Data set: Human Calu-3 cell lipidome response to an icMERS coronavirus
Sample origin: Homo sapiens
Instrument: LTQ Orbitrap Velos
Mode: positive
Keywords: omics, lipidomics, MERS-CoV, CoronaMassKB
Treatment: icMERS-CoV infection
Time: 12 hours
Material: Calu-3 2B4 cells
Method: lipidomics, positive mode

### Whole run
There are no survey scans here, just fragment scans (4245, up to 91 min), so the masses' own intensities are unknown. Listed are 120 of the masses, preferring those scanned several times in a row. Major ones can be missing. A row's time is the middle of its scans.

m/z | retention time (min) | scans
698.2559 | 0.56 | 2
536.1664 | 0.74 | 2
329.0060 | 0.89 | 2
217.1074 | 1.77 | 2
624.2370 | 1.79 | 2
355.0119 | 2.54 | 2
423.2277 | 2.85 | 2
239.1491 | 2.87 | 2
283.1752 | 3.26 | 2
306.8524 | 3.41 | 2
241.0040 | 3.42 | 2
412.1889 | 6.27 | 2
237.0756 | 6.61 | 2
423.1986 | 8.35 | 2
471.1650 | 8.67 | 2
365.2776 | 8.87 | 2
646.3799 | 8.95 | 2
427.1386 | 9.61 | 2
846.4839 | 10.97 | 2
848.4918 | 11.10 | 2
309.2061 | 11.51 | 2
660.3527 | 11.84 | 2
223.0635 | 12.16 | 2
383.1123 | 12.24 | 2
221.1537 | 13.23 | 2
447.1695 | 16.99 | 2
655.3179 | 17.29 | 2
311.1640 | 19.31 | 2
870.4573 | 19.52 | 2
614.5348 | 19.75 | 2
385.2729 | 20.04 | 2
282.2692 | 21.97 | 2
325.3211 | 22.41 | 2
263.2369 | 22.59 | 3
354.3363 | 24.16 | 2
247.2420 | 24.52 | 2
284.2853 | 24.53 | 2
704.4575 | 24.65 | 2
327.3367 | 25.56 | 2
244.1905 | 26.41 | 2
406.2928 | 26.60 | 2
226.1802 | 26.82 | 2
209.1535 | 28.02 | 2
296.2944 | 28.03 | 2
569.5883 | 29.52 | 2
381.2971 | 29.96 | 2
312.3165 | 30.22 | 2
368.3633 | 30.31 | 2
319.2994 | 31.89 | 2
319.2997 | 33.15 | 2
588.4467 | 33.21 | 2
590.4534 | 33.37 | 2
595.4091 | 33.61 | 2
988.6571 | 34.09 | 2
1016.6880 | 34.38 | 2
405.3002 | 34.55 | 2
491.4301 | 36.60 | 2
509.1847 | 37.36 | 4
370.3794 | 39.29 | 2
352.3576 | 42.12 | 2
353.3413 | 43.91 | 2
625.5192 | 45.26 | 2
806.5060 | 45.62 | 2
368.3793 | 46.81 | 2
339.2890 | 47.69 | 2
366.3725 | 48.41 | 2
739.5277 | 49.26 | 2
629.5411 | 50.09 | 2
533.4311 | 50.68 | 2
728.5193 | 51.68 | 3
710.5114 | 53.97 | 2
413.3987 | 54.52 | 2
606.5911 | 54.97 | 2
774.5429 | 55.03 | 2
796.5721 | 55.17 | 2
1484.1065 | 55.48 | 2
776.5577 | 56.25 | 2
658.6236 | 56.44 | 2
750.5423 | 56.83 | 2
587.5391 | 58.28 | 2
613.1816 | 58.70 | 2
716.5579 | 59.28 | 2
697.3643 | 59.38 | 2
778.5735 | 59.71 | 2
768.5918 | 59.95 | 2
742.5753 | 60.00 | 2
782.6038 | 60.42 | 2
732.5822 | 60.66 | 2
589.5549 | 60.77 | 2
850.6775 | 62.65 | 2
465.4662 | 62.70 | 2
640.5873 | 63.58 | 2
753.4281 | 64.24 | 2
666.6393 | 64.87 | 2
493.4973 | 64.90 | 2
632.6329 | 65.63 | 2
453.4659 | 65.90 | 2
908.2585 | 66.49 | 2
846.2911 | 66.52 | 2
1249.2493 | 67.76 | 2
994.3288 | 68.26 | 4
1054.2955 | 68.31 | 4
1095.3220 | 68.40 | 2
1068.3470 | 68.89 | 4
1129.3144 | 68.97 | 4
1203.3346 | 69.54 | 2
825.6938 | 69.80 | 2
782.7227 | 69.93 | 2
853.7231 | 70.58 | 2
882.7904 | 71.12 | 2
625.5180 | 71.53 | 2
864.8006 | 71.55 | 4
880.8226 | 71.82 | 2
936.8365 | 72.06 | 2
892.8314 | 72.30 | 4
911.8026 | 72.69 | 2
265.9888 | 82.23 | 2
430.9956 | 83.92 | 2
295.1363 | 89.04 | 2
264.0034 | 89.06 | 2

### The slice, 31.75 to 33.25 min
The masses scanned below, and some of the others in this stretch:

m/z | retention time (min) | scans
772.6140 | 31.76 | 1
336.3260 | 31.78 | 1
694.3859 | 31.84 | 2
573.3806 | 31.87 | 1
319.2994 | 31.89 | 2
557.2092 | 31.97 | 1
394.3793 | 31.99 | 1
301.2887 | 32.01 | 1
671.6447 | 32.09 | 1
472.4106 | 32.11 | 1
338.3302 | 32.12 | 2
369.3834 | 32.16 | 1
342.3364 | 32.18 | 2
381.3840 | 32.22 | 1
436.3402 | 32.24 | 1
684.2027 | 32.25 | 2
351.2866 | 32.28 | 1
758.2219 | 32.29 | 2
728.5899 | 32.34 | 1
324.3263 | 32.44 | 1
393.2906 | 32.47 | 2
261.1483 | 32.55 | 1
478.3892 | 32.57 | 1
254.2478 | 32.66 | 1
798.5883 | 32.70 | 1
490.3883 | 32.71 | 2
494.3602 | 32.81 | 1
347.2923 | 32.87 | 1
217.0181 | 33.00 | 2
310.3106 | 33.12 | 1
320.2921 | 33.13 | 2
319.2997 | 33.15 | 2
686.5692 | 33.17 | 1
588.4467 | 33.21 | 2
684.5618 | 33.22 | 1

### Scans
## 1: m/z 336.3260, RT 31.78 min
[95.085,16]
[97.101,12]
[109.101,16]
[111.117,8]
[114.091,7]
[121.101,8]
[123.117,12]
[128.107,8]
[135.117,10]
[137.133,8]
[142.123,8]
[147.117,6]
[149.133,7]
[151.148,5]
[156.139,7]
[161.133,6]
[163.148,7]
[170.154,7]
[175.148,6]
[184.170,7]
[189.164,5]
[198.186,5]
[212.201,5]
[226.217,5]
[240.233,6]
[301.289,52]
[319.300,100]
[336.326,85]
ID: The ion is C22H42NO+.
Peak assignments: 95.085: C7H11+ | 97.101: C7H13+ | 109.101: C8H13+ | 111.117: C8H15+ | 114.091: C6H12NO+ | 121.101: C9H13+ | 123.117: C9H15+ | 128.107: C7H14NO+ | 135.117: C10H15+ | 137.133: C10H17+ | 142.123: C8H16NO+ | 147.117: C11H15+ | 149.133: C11H17+ | 151.148: C11H19+ | 156.139: C9H18NO+ | 161.133: C12H17+ | 163.148: C12H19+ | 170.154: C10H20NO+ | 175.148: C13H19+ | 184.170: C11H22NO+ | 198.186: C12H24NO+ | 212.201: C13H26NO+ | 226.217: C14H28NO+ | 240.233: C15H30NO+ (loss of C7H12) | 301.289: C22H37+ (loss of H2O + NH3) | 319.300: C22H39O+ (loss of NH3) | 336.326: precursor

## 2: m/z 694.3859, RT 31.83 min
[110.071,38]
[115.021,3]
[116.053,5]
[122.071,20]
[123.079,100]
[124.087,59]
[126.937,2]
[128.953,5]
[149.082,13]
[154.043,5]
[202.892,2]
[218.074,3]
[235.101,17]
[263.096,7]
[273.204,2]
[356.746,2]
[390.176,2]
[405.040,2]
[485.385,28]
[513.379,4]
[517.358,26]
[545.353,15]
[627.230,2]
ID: Fragments with one fitting formula: 149.082 C7H9N4+, 124.087 C6H10N3+, 122.071 C6H8N3+, 110.071 C5H8N3+.

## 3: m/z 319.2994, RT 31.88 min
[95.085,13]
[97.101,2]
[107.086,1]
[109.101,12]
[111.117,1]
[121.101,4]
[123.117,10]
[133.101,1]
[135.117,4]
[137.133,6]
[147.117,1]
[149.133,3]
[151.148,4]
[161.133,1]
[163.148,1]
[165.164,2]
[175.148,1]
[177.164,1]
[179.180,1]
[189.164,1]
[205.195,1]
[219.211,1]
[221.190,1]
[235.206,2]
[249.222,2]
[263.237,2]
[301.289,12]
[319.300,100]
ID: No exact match. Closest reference: FA 18:2 ([M+H-H2O]+ 263.2369), shifted by +56.0626 (+C4H8). Ion formula C22H39O+. Probably C4H8 more (longer chain); the site is not known. The link is tentative.
Peak assignments: 95.085: C7H11+ | 97.101: C7H13+ | 107.086: C8H11+ | 109.101: C8H13+ | 111.117: C8H15+ | 121.101: C9H13+ | 123.117: C9H15+ | 133.101: C10H13+ | 135.117: C10H15+ | 137.133: C10H17+ | 147.117: C11H15+ | 149.133: C11H17+ | 151.148: C11H19+ | 161.133: C12H17+ | 163.148: C12H19+ | 165.164: C12H21+ | 175.148: C13H19+ | 177.164: C13H21+ | 179.180: C13H23+ | 189.164: C14H21+ | 205.195: C15H25+ | 219.211: C16H27+ | 235.206: C16H27O+ (loss of C6H12) | 263.237: C18H31O+ (loss of C4H8) | 301.289: C22H37+ (loss of H2O) | 319.300: precursor

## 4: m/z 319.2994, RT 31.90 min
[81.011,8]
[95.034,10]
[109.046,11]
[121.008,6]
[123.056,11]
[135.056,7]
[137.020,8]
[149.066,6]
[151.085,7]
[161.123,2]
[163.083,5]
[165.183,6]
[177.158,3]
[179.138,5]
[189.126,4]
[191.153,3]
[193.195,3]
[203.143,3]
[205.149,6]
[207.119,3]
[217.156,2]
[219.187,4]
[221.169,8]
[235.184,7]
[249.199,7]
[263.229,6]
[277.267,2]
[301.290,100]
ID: Ion formula probably C22H39O+.
Peak assignments: 301.290: C22H37+ (loss of H2O)

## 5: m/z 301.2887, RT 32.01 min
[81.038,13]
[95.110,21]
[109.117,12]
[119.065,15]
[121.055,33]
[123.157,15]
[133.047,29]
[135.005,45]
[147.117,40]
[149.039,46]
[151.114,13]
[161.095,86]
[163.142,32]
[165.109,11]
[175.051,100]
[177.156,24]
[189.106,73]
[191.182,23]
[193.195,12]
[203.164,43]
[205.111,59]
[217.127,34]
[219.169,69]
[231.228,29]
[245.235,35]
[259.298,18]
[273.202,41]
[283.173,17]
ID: Fragments with one fitting formula: 147.117 C11H15+.

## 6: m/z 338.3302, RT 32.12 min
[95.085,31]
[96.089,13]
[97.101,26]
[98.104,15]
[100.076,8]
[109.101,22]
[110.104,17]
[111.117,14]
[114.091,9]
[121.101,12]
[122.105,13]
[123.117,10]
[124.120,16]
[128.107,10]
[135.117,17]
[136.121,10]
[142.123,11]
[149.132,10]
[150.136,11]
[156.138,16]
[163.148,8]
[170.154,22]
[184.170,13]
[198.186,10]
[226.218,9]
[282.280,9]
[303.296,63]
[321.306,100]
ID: Fragments with one fitting formula: 135.117 C10H15+, 128.107 C7H14NO+, 123.117 C9H15+, 121.101 C9H13+, 114.091 C6H12NO+, 111.117 C8H15+, 109.101 C8H13+, 100.076 C5H10NO+, 97.101 C7H13+, 95.085 C7H11+.

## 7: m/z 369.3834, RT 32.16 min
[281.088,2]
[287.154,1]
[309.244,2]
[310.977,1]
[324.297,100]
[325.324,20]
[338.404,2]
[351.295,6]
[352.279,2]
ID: Ion formula probably C23H49N2O+.

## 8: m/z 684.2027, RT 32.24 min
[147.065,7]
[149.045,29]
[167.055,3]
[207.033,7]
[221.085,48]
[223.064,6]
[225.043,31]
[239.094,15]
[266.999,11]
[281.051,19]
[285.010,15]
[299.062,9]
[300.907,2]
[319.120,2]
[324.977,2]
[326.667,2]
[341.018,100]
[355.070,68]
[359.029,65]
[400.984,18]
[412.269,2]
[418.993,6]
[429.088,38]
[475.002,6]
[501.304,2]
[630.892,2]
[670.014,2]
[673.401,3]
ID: Fragments with one fitting formula: 149.045 C5H9O5+, 147.065 C6H11O4+.

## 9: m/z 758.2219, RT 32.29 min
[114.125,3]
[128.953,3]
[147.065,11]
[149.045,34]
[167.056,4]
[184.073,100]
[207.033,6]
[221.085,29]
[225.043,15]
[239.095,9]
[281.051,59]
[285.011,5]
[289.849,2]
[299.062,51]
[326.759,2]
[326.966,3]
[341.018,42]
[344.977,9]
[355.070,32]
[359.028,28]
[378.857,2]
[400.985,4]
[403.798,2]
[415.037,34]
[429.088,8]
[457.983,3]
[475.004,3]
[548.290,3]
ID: Fragments with one fitting formula: 149.045 C5H9O5+, 147.065 C6H11O4+.

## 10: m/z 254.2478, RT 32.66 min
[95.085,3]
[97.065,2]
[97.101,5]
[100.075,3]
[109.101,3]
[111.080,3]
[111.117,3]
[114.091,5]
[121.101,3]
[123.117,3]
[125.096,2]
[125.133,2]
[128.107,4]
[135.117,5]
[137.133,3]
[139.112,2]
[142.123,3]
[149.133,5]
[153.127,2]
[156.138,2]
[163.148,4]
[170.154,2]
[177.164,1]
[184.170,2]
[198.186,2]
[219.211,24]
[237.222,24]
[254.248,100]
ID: C16H32NO+; most likely C16H31NO as [M+H]+. No structure assigned. Class: Fatty Acyls.
Peak assignments: 95.085: C7H11+ | 97.065: C6H9O+ | 97.101: C7H13+ | 100.075: C5H10NO+ | 109.101: C8H13+ | 111.080: C7H11O+ | 111.117: C8H15+ | 114.091: C6H12NO+ | 121.101: C9H13+ | 123.117: C9H15+ | 125.096: C8H13O+ | 125.133: C9H17+ | 128.107: C7H14NO+ | 135.117: C10H15+ | 137.133: C10H17+ | 139.112: C9H15O+ | 142.123: C8H16NO+ | 153.127: C10H17O+ | 156.138: C9H18NO+ (loss of C7H14) | 170.154: C10H20NO+ (loss of C6H12) | 177.164: C13H21+ | 184.170: C11H22NO+ (loss of C5H10) | 198.186: C12H24NO+ (loss of C4H8) | 219.211: C16H27+ (loss of H2O + NH3) | 237.222: C16H29O+ (loss of NH3) | 254.248: precursor

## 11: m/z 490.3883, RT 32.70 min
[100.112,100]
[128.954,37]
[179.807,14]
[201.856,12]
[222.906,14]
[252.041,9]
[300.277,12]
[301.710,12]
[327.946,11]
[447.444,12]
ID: Ion formula probably C30H52NO4+. Some main peaks are unassigned, so the spectrum may be mixed.

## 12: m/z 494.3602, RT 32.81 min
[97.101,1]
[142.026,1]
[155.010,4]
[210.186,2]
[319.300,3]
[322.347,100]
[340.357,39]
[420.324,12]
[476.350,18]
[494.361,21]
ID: [M+H]+ of LPE O-20:1, C25H52NO6P.
Peak assignments: 155.010: C3H8O5P+ | 322.347: C22H44N+ | 340.357: C22H46NO+ | 420.324: C22H47NO4P+ (loss of C3H6O2) | 476.350: C25H51NO5P+ (loss of H2O) | 494.361: precursor

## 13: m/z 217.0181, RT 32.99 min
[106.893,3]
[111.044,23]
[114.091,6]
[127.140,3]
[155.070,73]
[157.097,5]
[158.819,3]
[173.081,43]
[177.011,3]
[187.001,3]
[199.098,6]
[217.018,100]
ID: Fragments with one fitting formula: 111.044 C6H7O2+.

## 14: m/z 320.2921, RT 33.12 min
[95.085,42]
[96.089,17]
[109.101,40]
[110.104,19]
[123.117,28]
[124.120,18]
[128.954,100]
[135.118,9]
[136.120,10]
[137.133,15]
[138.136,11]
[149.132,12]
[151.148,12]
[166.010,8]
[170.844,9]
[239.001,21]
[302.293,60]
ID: Fragments with one fitting formula: 109.101 C8H13+, 95.085 C7H11+.

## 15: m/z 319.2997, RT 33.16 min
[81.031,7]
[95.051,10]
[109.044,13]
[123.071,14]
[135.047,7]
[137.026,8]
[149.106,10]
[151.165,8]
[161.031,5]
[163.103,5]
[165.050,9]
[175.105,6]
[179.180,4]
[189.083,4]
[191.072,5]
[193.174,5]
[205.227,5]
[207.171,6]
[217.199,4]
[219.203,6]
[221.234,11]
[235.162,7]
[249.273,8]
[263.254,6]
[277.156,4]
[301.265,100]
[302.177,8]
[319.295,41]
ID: The ion is C22H39O+. A better scan would help confirm this. Some main peaks are unassigned, so the spectrum may be mixed.

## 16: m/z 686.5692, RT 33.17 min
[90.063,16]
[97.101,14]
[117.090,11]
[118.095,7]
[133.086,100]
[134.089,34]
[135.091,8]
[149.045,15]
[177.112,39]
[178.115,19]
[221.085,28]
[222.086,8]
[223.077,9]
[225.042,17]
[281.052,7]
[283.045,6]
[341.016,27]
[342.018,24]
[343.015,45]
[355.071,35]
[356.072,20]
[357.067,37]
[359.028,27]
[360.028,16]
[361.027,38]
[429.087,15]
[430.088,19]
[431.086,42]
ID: Ion formula probably C36H78NO10+. What was isolated is the M+2 isotope of that ion.

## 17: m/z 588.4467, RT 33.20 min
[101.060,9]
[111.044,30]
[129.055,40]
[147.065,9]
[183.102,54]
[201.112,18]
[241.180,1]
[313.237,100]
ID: C32H62NO8+; most likely C32H58O8 as [M+NH4]+. No structure assigned.
Peak assignments: 101.060: C5H9O2+ | 111.044: C6H7O2+ | 129.055: C6H9O3+ | 147.065: C6H11O4+ | 183.102: C10H15O3+ | 201.112: C10H17O4+ | 313.237: C18H33O4+

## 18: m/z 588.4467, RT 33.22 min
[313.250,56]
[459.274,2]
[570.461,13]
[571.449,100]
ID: The ion is C32H62NO8+. A better scan would help confirm this.

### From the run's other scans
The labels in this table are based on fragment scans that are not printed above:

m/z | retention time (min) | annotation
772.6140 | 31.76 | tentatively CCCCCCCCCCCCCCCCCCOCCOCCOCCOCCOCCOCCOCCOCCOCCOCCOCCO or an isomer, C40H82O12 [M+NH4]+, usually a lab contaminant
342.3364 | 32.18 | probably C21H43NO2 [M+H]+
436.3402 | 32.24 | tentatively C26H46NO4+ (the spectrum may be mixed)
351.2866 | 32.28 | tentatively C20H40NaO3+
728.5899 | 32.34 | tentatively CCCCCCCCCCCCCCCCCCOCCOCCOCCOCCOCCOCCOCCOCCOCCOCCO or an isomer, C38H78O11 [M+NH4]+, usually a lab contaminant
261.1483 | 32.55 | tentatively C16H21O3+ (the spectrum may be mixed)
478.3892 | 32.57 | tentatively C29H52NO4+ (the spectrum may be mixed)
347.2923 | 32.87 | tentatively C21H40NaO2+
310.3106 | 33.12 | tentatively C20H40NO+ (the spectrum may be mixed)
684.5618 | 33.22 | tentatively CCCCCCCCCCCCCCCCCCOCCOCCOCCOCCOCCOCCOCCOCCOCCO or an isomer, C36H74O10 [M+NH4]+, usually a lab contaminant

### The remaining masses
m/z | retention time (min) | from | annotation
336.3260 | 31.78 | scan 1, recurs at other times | C22H42NO+ (perhaps background, or a peak's tail)
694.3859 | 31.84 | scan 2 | unlabelled
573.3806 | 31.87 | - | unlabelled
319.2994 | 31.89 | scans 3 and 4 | C22H39O+
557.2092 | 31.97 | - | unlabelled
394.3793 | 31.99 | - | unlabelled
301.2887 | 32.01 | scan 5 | unlabelled
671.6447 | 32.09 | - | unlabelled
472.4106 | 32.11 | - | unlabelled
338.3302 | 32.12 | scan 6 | unlabelled
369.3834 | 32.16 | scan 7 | tentatively C23H49N2O+
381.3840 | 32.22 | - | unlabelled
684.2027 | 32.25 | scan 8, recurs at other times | unlabelled (perhaps background, or a peak's tail)
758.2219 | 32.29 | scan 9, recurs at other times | unlabelled (perhaps background, or a peak's tail)
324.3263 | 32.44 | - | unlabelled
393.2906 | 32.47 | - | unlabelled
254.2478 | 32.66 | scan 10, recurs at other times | probably C16H31NO [M+H]+ (perhaps background, or a peak's tail)
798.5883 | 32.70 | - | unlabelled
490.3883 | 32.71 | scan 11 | tentatively C30H52NO4+ (the spectrum may be mixed)
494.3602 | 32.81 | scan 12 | LPE O-20:1, C25H52NO6P [M+H]+
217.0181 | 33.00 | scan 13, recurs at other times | unlabelled (perhaps background, or a peak's tail)
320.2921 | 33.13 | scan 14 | unlabelled
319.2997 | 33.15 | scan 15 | probably C22H39O+ (the spectrum may be mixed)
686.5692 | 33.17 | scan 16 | perhaps an isotope peak of C36H78NO10+
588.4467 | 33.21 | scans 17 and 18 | probably C32H58O8 [M+NH4]+